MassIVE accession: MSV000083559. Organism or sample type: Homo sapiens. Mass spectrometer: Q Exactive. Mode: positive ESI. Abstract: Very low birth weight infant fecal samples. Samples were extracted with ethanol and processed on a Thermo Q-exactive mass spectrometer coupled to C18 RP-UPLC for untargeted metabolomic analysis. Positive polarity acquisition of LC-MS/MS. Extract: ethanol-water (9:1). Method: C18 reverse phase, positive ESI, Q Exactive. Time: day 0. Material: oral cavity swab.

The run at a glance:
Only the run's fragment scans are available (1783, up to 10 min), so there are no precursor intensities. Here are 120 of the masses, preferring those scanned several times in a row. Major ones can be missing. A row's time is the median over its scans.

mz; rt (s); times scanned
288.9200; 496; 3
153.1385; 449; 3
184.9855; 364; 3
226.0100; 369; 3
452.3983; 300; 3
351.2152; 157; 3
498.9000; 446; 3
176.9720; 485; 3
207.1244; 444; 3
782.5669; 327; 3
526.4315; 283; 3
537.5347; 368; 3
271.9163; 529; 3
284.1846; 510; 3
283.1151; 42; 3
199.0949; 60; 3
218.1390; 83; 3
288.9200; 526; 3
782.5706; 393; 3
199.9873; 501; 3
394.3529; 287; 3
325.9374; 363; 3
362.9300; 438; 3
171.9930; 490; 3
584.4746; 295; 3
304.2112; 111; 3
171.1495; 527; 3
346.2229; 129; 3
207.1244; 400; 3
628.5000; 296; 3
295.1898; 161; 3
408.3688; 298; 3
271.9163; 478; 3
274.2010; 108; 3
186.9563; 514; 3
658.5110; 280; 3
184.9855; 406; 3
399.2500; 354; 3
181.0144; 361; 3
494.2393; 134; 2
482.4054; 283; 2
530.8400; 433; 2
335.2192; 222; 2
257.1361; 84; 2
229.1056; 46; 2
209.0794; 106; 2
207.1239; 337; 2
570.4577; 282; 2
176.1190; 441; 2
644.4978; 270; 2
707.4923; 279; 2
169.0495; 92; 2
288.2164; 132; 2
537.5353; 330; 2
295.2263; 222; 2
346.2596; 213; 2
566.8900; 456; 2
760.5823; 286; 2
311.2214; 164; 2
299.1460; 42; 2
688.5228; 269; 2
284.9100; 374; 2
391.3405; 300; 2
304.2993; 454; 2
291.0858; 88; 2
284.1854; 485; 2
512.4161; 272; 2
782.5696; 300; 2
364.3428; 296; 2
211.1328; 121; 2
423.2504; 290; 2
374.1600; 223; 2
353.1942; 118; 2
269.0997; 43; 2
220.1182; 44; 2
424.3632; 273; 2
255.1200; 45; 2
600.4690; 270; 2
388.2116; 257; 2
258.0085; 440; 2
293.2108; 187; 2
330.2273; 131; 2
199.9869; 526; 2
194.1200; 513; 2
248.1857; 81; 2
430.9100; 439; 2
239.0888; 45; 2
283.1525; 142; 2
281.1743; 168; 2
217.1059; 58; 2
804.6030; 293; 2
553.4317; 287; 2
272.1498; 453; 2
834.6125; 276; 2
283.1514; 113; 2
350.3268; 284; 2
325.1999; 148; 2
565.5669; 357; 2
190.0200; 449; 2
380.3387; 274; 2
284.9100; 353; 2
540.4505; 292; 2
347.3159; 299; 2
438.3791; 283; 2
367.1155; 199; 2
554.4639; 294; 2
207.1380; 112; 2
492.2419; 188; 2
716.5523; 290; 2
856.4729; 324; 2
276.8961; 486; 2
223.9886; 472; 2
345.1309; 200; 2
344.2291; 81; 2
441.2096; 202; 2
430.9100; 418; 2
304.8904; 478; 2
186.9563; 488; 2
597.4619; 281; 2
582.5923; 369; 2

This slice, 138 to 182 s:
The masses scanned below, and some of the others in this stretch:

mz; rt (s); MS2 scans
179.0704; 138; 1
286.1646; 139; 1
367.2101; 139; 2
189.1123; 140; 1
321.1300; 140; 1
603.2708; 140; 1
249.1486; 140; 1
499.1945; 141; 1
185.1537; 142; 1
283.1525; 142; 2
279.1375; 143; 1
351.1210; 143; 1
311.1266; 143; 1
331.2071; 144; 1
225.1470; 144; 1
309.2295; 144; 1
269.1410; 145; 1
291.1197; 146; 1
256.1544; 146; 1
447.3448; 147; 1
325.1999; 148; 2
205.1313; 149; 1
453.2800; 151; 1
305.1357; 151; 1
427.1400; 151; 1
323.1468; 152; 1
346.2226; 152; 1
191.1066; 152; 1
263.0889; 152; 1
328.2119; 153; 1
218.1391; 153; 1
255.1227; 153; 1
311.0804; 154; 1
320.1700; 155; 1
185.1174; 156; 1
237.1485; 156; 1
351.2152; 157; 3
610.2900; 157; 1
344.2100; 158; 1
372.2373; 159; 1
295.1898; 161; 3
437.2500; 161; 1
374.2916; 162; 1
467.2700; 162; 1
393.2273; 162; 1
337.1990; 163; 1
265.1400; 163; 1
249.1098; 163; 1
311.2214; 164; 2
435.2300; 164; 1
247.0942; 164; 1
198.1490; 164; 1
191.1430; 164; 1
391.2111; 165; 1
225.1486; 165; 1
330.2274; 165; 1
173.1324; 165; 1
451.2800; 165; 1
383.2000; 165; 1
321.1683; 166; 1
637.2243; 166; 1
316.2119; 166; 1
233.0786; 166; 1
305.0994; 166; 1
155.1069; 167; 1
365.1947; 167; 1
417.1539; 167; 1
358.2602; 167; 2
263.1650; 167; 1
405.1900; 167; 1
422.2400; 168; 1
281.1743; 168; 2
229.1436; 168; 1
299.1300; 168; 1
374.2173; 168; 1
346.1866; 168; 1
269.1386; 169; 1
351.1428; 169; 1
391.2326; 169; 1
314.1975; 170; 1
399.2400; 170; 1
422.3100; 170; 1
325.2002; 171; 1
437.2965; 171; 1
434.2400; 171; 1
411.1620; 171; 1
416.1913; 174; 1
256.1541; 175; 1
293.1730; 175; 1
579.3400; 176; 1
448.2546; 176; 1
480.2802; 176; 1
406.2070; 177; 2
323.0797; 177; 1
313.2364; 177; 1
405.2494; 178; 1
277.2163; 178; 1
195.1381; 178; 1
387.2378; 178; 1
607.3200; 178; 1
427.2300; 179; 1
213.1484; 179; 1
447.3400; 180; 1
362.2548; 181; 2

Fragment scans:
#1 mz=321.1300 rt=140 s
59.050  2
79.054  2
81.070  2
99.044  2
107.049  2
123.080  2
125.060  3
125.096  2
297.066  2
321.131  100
C15H22NaO6+; most likely C15H22O6 as [M+Na]+. No structure assigned. Confidence 0.95.
Annotated peaks: 321.131 precursor; 125.096 C8H13O+ loss of C7H9NaO5; 125.060 C7H9O2+ loss of C8H13NaO4; 123.080 C8H11O+ loss of C7H11NaO5; 107.049 C7H7O+; 99.044 C5H7O2+; 81.070 C6H9+; 79.054 C6H7+; 59.050 C3H7O+

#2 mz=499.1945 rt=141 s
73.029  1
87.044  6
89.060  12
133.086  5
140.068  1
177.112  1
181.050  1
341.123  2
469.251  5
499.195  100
C25H32NaO9+; most likely C25H32O9 as [M+Na]+. No structure assigned. This ion alone may not settle the call. Confidence 0.90.
Annotated peaks: 499.195 precursor; 341.123 C16H21O8+ loss of C9H11NaO; 181.050 C9H9O4+; 177.112 C8H17O4+; 133.086 C6H13O3+; 89.060 C4H9O2+; 87.044 C4H7O2+; 73.029 C3H5O2+

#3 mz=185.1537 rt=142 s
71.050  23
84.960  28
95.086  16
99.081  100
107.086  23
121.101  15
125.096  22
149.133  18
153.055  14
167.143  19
C11H21O2+; most likely C11H20O2 as [M+H]+. No structure assigned. Confidence 0.95.
Annotated peaks: 167.143 C11H19O+ loss of H2O; 149.133 C11H17+ loss of 2 H2O; 125.096 C8H13O+ loss of C3H8O; 121.101 C9H13+; 107.086 C8H11+; 99.081 C6H11O+ loss of C5H10O; 95.086 C7H11+ loss of C4H10O2; 71.050 C4H7O+ loss of C7H14O

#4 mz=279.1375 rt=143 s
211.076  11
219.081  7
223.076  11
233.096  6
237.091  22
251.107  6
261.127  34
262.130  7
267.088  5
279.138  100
Composition C19H19O2+; not identified further. Confidence 1.00.
Annotated peaks: 279.138 precursor; 261.127 C19H17O+ loss of H2O; 251.107 C17H15O2+ loss of C2H4; 237.091 C16H13O2+ loss of C3H6; 233.096 C17H13O+ loss of C2H6O; 223.076 C15H11O2+ loss of C4H8; 219.081 C16H11O+ loss of C3H8O; 211.076 C14H11O2+ loss of C5H8
Ranked candidates for C19H18O2 [M+H]+: 0.10 Oc1ccc2cc1-c1cc(ccc1O)CCC=CC=CC2; 0.90 other

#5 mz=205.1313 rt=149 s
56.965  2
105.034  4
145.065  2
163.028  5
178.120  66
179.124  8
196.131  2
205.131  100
Composition C10H18N2NaO+; not identified further. Confidence 0.94.
Annotated peaks: 205.131 precursor; 178.120 C9H17NNaO+ loss of HCN; 105.034 C7H5O+

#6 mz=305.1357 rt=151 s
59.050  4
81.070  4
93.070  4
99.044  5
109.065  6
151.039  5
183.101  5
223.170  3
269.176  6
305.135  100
C15H22NaO5+; most likely C15H22O5 as [M+Na]+. No structure assigned. Confidence 0.91.
Annotated peaks: 305.135 precursor; 183.101 C10H15O3+ loss of C5H7NaO2; 151.039 C8H7O3+ loss of C7H15NaO2; 109.065 C7H9O+ loss of C8H13NaO4; 99.044 C5H7O2+; 93.070 C7H9+; 81.070 C6H9+; 59.050 C3H7O+

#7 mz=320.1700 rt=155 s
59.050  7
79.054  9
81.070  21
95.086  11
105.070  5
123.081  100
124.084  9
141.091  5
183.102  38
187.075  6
C14H26NO7+; most likely C14H22O7 as [M+NH4]+. No structure assigned. Confidence 0.99.
Annotated peaks: 187.075 C12H11O2+; 183.102 C10H15O3+ loss of C4H11NO4; 141.091 C8H13O2+ loss of C6H13NO5; 123.081 C8H11O+ loss of C6H15NO6; 105.070 C8H9+; 95.086 C7H11+; 81.070 C6H9+; 79.054 C6H7+; 59.050 C3H7O+
Ranked candidates for C14H22O7 [M+NH4]+: 0.10 (3,4-diacetyloxy-5,6-dimethyloxan-2-yl)methyl acetate, CC(=O)OCC1OC(C)C(C)C(OC(C)=O)C1OC(C)=O; 0.03 CC(=O)OCC1OC(C)C(OC(C)=O)C(OC(C)=O)C1C; 0.87 other

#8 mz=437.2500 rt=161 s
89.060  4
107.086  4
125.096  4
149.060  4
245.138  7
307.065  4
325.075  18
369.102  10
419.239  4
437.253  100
Neutral losses: H2O to 419.239. By mass alone: 125.096 C8H13O+, 107.086 C8H11+, 89.060 C4H9O2+. Possible markers: 89.060 (polyethylene glycol unit). Formula: undetermined. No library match.

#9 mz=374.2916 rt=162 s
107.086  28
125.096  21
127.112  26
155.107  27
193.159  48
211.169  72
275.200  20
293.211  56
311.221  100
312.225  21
C20H40NO5+; most likely C20H36O5 as [M+NH4]+. No structure assigned. A better scan would help confirm this. Confidence 0.73.
Annotated peaks: 311.221 C18H31O4+; 293.211 C18H29O3+; 275.200 C18H27O2+; 211.169 C13H23O2+ loss of C7H17NO3; 193.159 C13H21O+; 155.107 C9H15O2+; 127.112 C8H15O+; 125.096 C8H13O+; 107.086 C8H11+

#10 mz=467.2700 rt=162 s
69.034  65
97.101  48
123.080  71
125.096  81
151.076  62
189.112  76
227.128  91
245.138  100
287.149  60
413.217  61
By mass alone: 125.096 C8H13O+, 123.080 C8H11O+, 97.101 C7H13+, 69.034 C4H5O+. Formula: undetermined. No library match.

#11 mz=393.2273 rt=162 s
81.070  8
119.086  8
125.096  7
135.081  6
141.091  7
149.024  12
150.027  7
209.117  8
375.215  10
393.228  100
Composition C22H33O6+; not identified further. Confidence 0.99.
Annotated peaks: 393.228 precursor; 375.215 C22H31O5+ loss of H2O; 209.117 C12H17O3+ loss of C10H16O3; 149.024 C8H5O3+; 141.091 C8H13O2+; 135.081 C9H11O+; 125.096 C8H13O+; 119.086 C9H11+; 81.070 C6H9+

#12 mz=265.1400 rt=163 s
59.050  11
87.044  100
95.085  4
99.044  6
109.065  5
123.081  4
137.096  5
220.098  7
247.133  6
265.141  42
By mass alone: 137.096 C9H13O+, 99.044 C5H7O2+, 87.044 C4H7O2+, 59.050 C3H7O+. Tentative formulas, best first: C10H21N2O6+ 0.36. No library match.

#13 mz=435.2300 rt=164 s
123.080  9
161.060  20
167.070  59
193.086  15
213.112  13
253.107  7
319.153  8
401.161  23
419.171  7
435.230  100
Formula: undetermined. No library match.

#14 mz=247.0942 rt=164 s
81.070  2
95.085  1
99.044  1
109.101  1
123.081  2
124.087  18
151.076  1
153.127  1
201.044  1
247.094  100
Tentative composition C12H16NaO4+.

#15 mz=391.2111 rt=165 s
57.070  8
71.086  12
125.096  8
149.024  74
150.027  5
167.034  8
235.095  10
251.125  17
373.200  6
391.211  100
C20H32NaO6+; most likely C20H32O6 as [M+Na]+. No structure assigned. Confidence 0.73.
Annotated peaks: 391.211 precursor; 373.200 C20H30NaO5+ loss of H2O; 251.125 C12H20NaO4+ loss of C8H12O2; 235.095 C11H16NaO4+ loss of C9H16O2; 167.034 C8H7O4+; 149.024 C8H5O3+; 125.096 C8H13O+; 71.086 C5H11+; 57.070 C4H9+

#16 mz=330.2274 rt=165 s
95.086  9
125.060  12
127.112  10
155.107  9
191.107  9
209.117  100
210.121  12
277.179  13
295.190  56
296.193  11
C17H32NO5+; most likely C17H28O5 as [M+NH4]+. No structure assigned. Much of the strong signal is not assigned to this ion.

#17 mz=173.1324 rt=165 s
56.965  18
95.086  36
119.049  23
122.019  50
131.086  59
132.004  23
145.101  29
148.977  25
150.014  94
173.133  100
Tentative composition C13H17+. A better scan would help confirm this.

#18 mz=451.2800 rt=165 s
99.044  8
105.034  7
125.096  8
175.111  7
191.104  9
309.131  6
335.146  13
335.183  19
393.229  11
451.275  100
Formula: undetermined. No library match.

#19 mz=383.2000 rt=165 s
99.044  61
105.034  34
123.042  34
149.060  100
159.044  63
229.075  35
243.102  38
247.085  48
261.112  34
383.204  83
By mass alone: 99.044 C5H7O2+. Formula: undetermined. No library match.

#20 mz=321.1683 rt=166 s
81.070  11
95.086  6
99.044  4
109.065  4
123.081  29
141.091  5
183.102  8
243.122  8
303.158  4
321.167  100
Neutral losses: H2O to 303.158, C6H6 to 243.122. Tentative formulas, best first: C18H25O5+ 0.79. If right, neutral C18H24O5, [M+H]+. If C18H25O5+: fragment formulas: 303.158 C18H23O4+, 243.122 C12H19O5+, 183.102 C10H15O3+, 141.091 C8H13O2+, 123.081 C8H11O+, 109.065 C7H9O+, 99.044 C5H7O2+, 95.086 C7H11+, 81.070 C6H9+. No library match.

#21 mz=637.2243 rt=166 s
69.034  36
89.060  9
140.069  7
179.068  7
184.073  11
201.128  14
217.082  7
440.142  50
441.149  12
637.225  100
Tentative composition C32H38NaO12+. A better scan would help confirm this. Confidence 0.81.
Annotated peaks: 637.225 precursor; 201.128 C14H17O+; 179.068 C8H12NaO3+; 89.060 C4H9O2+; 69.034 C4H5O+

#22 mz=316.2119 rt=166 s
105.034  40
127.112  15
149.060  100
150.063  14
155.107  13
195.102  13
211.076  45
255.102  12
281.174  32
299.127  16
C16H30NO5+; most likely C16H26O5 as [M+NH4]+. No structure assigned. Confidence 0.77.
Annotated peaks: 281.174 C16H25O4+ loss of H2O + NH3; 155.107 C9H15O2+ loss of C7H15NO3; 149.060 C9H9O2+; 127.112 C8H15O+ loss of C8H15NO4; 105.034 C7H5O+

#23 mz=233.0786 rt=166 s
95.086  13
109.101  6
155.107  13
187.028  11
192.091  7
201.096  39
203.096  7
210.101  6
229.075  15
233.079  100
C11H14NaO4+; most likely C11H14O4 as [M+Na]+. No structure assigned.

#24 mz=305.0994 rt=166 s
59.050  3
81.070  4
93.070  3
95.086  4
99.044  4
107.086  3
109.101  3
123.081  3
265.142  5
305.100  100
C14H18NaO6+; most likely C14H18O6 as [M+Na]+. No structure assigned. Confidence 0.79.
Annotated peaks: 305.100 precursor; 123.081 C8H11O+ loss of C6H7NaO5; 109.101 C8H13+ loss of C6H5NaO6; 107.086 C8H11+ loss of C6H7NaO6; 99.044 C5H7O2+; 95.086 C7H11+; 93.070 C7H9+; 81.070 C6H9+; 59.050 C3H7O+
Ranked candidates for C14H18O6 [M+Na]+: 0.12 diethyl 2,5-dioxobicyclo[2.2.2]octane-1,4-dicarboxylate, CCOC(=O)C12CCC(C(=O)OCC)(CC1=O)C(=O)C2; 0.88 other

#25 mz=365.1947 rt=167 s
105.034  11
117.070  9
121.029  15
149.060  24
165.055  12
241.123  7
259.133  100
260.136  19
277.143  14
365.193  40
Tentative composition C20H29O6+. A better scan would help confirm this. Confidence 0.76.
Annotated peaks: 365.193 precursor; 277.143 C16H21O4+ loss of C4H8O2; 259.133 C16H19O3+ loss of C4H10O3; 165.055 C9H9O3+; 149.060 C9H9O2+; 121.029 C7H5O2+; 117.070 C9H9+; 105.034 C7H5O+

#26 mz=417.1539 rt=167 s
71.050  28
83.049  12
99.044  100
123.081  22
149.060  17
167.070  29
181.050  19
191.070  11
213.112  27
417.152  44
Tentative composition C22H25O8+. A better scan would help confirm this. Confidence 0.88.
Annotated peaks: 417.152 precursor; 213.112 C11H17O4+; 191.070 C11H11O3+; 181.050 C9H9O4+; 167.070 C9H11O3+; 149.060 C9H9O2+; 123.081 C8H11O+; 99.044 C5H7O2+; 83.049 C5H7O+; 71.050 C4H7O+
Ranked candidates: 0.06 COc1cc(C2OCC3C(c4cc(OC)c5c(c4)OCO5)OCC23)cc(OC)c1O as [M+H]+; 0.03 COc1cc(C2OCC3C(c4cc(OC)c(O)c(OC)c4)OCC23)cc(C=O)c1O as [M+H]+; 0.03 Ciwujiatone, COc1cc(C(=O)C2COC(c3cc(OC)c(O)c(OC)c3)C2CO)cc(OC)c1O as [M+H-H2O]+; 0.03 1-Acetoxypinoresinol, COc1cc(C2OCC3(OC(C)=O)C(c4ccc(O)c(OC)c4)OCC23)ccc1O as [M+H]+; 0.85 other

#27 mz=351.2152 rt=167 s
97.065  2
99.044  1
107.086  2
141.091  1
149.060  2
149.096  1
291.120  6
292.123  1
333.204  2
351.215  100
Neutral losses: H2O to 333.204. By mass alone: 149.096 C10H13O+, 141.091 C8H13O2+, 107.086 C8H11+, 99.044 C5H7O2+, 97.065 C6H9O+. Formula: undetermined. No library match.

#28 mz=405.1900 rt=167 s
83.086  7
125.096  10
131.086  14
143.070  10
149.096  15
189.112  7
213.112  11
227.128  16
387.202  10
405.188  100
Tentative formulas, best first: C22H29O7+ 0.66. If right, neutral C22H28O7, [M+H]+. If C22H29O7+: fragments: 227.128 C12H19O4+, 213.112 C11H17O4+, 189.112 C9H17O4+, 149.096 C10H13O+, 143.070 C7H11O3+, 131.086 C10H11+, 125.096 C8H13O+, 83.086 C6H11+. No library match.

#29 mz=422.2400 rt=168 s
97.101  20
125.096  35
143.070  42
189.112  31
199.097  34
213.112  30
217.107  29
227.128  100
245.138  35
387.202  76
Tentative composition C19H36NO9+.
Annotated peaks: 387.202 C19H31O8+ loss of H2O + NH3; 245.138 C12H21O5+ loss of C7H15NO4; 227.128 C12H19O4+ loss of C7H17NO5; 217.107 C10H17O5+; 213.112 C11H17O4+; 199.097 C10H15O4+; 189.112 C9H17O4+; 143.070 C7H11O3+; 125.096 C8H13O+; 97.101 C7H13+

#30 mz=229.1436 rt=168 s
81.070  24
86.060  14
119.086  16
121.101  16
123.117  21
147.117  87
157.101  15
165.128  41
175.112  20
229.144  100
Likely the lipid FA 12:2;O2 (C12H20O4, [M+H]+). Confidence 0.74.
Annotated peaks: 229.144 precursor; 175.112 C12H15O+ loss of 3 H2O; 165.128 C11H17O+ loss of CH2O2 + H2O; 157.101 C12H13+; 147.117 C11H15+; 123.117 C9H15+ loss of C3H6O4; 121.101 C9H13+ loss of C3H8O4; 119.086 C9H11+; 81.070 C6H9+ loss of C6H12O4

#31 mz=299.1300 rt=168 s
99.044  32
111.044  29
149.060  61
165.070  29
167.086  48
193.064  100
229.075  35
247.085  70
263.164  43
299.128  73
Tentative composition C18H19O4+. Confidence 0.72.
Annotated peaks: 299.128 precursor; 193.064 C14H9O+ loss of C4H10O3; 167.086 C13H11+ loss of C5H8O4; 165.070 C13H9+ loss of C5H10O4; 149.060 C9H9O2+ loss of C9H10O2; 111.044 C6H7O2+ loss of C12H12O2; 99.044 C5H7O2+

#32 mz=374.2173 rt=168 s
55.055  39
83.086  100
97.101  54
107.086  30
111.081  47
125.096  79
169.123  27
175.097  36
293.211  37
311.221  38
Tentative composition C18H32NO7+. Confidence 0.62.
Annotated peaks: 175.097 C8H15O4+ loss of C10H17NO3; 169.123 C10H17O2+; 125.096 C8H13O+; 111.081 C7H11O+; 107.086 C8H11+; 97.101 C7H13+; 83.086 C6H11+; 55.055 C4H7+

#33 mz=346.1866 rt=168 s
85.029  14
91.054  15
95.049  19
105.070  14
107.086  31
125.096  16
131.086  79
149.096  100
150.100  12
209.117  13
C16H28NO7+; most likely C16H24O7 as [M+NH4]+. No structure assigned. Confidence 1.00.
Annotated peaks: 209.117 C12H17O3+ loss of C4H11NO4; 149.096 C10H13O+ loss of C6H15NO6; 131.086 C10H11+; 125.096 C8H13O+; 107.086 C8H11+; 105.070 C8H9+; 95.049 C6H7O+; 91.054 C7H7+; 85.029 C4H5O2+

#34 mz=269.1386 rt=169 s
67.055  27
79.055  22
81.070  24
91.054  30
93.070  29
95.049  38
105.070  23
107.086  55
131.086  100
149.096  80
Composition C14H21O5+; not identified further. Confidence 0.99.
Annotated peaks: 149.096 C10H13O+ loss of C4H8O4; 131.086 C10H11+ loss of C4H10O5; 107.086 C8H11+ loss of C6H10O5; 105.070 C8H9+ loss of C6H12O5; 95.049 C6H7O+ loss of C8H14O4; 93.070 C7H9+ loss of C7H12O5; 91.054 C7H7+ loss of C7H14O5; 81.070 C6H9+ loss of C8H12O5; 79.055 C6H7+ loss of C8H14O5; 67.055 C5H7+

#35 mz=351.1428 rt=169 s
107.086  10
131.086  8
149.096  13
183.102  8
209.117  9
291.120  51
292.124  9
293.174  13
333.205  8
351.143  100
Comes out with scan 33, and the two masses fit one molecule, C16H24O7, as [M+NH4]+ there and [M+Na]+ here. So this ion is probably C16H24NaO7+.
Annotated peaks: 351.143 precursor; 291.120 C14H20NaO5+ loss of C2H4O2; 209.117 C12H17O3+ loss of C4H7NaO4; 183.102 C10H15O3+ loss of C6H9NaO4; 149.096 C10H13O+; 131.086 C10H11+; 107.086 C8H11+

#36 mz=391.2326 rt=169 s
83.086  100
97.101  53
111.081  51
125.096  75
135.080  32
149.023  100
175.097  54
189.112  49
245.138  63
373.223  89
Tentative composition C19H35O8+.
Annotated peaks: 373.223 C19H33O7+ loss of H2O; 245.138 C12H21O5+ loss of C7H14O3; 189.112 C9H17O4+; 175.097 C8H15O4+; 149.023 C8H5O3+; 135.080 C9H11O+; 125.096 C8H13O+; 111.081 C7H11O+; 97.101 C7H13+; 83.086 C6H11+

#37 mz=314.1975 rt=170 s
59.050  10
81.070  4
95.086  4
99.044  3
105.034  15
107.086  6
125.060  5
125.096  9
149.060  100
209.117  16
Tentative composition C16H28NO5+. This ion alone may not settle the call. Confidence 0.85.
Annotated peaks: 209.117 C12H17O3+ loss of C4H11NO2; 149.060 C9H9O2+; 125.096 C8H13O+ loss of C8H15NO4; 125.060 C7H9O2+ loss of C9H19NO3; 107.086 C8H11+; 105.034 C7H5O+; 95.086 C7H11+; 59.050 C3H7O+

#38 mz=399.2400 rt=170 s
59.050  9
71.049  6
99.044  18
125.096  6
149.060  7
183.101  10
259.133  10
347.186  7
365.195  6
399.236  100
Tentative composition C21H35O7+. A better scan would help confirm this. Confidence 0.70.
Annotated peaks: 399.236 precursor; 365.195 C20H29O6+; 347.186 C20H27O5+; 183.101 C10H15O3+; 149.060 C9H9O2+; 125.096 C8H13O+; 99.044 C5H7O2+; 71.049 C4H7O+; 59.050 C3H7O+

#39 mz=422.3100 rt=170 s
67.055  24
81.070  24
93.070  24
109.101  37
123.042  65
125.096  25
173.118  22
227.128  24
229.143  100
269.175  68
Tentative composition C21H44NO7+. This ion alone may not settle the call. Confidence 0.65.
Annotated peaks: 229.143 C12H21O4+; 227.128 C12H19O4+; 173.118 C9H17O3+; 125.096 C8H13O+; 109.101 C8H13+; 93.070 C7H9+; 81.070 C6H9+; 67.055 C5H7+

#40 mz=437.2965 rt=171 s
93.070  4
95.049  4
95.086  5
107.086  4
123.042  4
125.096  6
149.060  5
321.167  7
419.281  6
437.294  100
By mass alone: 125.096 C8H13O+, 107.086 C8H11+, 95.086 C7H11+, 95.049 C6H7O+, 93.070 C7H9+. Formula: undetermined. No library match.

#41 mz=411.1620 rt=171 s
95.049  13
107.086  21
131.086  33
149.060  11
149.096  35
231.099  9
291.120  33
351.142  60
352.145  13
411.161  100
C18H28NaO9+; most likely C18H28O9 as [M+Na]+. No structure assigned. Confidence 0.96.
Annotated peaks: 411.161 precursor; 351.142 C16H24NaO7+ loss of C2H4O2; 291.120 C14H20NaO5+ loss of C4H8O4; 231.099 C12H16NaO3+ loss of C6H12O6; 149.096 C10H13O+; 149.060 C9H9O2+; 131.086 C10H11+; 107.086 C8H11+; 95.049 C6H7O+

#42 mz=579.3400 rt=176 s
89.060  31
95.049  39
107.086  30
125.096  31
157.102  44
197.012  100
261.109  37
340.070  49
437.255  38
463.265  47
By mass alone: 157.102 C12H13+, 125.096 C8H13O+, 107.086 C8H11+, 95.049 C6H7O+, 89.060 C4H9O2+. Possible markers: 89.060 (polyethylene glycol unit). Formula: undetermined. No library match.

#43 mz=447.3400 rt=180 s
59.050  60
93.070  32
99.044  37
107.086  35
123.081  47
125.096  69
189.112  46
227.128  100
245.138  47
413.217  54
By mass alone: 125.096 C8H13O+, 123.081 C8H11O+, 107.086 C8H11+, 99.044 C5H7O2+, 93.070 C7H9+, 59.050 C3H7O+. Formula: undetermined. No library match.

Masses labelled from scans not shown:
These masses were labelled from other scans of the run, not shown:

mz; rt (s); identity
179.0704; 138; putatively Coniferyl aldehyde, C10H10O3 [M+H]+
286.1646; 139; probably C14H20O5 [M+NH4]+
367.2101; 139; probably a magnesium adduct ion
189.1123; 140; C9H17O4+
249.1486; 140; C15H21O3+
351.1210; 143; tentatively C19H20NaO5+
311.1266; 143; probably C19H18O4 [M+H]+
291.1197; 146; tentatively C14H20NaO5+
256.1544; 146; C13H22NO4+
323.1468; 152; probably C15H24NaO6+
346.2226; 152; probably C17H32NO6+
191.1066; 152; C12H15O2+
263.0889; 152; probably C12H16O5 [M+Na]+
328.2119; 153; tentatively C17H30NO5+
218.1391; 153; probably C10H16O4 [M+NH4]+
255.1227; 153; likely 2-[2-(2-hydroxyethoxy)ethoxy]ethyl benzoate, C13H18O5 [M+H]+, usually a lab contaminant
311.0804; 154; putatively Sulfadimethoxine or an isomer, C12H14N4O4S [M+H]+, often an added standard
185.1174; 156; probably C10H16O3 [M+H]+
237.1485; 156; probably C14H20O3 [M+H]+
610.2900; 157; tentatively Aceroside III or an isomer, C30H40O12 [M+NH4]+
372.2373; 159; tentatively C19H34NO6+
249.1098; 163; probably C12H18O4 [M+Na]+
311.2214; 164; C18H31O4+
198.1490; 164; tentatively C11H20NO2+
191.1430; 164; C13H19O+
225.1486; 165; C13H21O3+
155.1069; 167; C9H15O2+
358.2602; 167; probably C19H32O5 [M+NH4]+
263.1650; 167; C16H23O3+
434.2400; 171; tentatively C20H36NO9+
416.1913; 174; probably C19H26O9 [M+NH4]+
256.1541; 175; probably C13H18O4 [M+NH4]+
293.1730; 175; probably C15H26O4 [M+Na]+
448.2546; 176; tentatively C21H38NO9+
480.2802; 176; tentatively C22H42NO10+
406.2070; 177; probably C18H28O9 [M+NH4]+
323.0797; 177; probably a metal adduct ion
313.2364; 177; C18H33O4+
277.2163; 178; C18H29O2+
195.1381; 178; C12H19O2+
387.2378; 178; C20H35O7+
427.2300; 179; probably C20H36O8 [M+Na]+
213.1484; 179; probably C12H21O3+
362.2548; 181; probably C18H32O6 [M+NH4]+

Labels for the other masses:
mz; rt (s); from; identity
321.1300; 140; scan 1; probably C15H22O6 [M+Na]+
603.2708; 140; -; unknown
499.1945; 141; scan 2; probably C25H32O9 [M+Na]+
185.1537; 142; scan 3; probably C11H20O2 [M+H]+
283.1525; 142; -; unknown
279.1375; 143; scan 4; C19H19O2+
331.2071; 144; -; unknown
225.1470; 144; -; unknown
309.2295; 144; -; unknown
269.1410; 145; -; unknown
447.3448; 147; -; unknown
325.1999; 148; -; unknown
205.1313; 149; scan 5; C10H18N2NaO+
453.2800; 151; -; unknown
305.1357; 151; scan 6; probably C15H22O5 [M+Na]+
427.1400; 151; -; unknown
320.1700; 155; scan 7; probably C14H22O7 [M+NH4]+
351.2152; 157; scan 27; unknown
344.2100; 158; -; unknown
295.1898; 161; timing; probably [M+H-H2O]+ of the molecule that gives 330.2274 (C17H28O5)
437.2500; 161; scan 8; unknown
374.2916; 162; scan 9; probably C20H36O5 [M+NH4]+
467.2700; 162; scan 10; unknown
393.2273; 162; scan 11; C22H33O6+
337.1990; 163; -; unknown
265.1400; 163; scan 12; unknown
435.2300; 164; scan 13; unknown
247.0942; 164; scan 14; tentatively C12H16NaO4+
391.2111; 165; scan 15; probably C20H32O6 [M+Na]+
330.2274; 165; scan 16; probably C17H28O5 [M+NH4]+ (the spectrum may be mixed)
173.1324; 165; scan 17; tentatively C13H17+
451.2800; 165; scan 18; unknown
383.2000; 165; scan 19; unknown
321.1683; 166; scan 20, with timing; probably [M+Na]+ of the molecule that gives 316.2119 (C16H26O5)
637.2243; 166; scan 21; tentatively C32H38NaO12+
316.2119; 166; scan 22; probably C16H26O5 [M+NH4]+
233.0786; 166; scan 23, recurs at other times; probably C11H14O4 [M+Na]+ (perhaps background, or a peak's tail)
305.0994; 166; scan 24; probably C14H18O6 [M+Na]+
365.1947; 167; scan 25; tentatively C20H29O6+
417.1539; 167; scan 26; tentatively C22H25O8+
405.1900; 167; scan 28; unknown
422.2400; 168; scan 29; tentatively C19H36NO9+
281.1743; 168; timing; probably [M+H-H2O]+ of the molecule that gives 316.2119 (C16H26O5)
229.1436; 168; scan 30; likely FA 12:2;O2, C12H20O4 [M+H]+
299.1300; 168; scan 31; tentatively C18H19O4+
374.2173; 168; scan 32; tentatively C18H32NO7+
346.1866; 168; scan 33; probably C16H24O7 [M+NH4]+
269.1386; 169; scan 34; C14H21O5+
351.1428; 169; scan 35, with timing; probably [M+Na]+ of the molecule that gives 346.1866 (C16H24O7)
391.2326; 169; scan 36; tentatively C19H35O8+
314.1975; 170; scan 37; tentatively C16H28NO5+
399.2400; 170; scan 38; tentatively C21H35O7+
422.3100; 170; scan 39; tentatively C21H44NO7+
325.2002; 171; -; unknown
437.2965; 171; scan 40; unknown
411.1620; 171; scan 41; probably C18H28O9 [M+Na]+
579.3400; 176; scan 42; unknown
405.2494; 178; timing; probably [M+H]+ of the molecule that gives 427.2300 (C20H36O8)
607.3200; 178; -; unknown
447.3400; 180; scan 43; unknown

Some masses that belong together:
- At 165 s, 2 masses probably come from one molecule, C17H28O5: 330.2274 [M+NH4]+ and 295.1898 [M+H-H2O]+.
- At 166 s, 3 masses probably come from one molecule, C16H26O5: 316.2119 [M+NH4]+, 321.1683 [M+Na]+ and 281.1743 [M+H-H2O]+.
- At 168 s, 2 masses probably come from one molecule, C16H24O7: 346.1866 [M+NH4]+ and 351.1428 [M+Na]+.
- At 179 s, 2 masses probably come from one molecule, C20H36O8: 427.2300 [M+Na]+ and 405.2494 [M+H]+.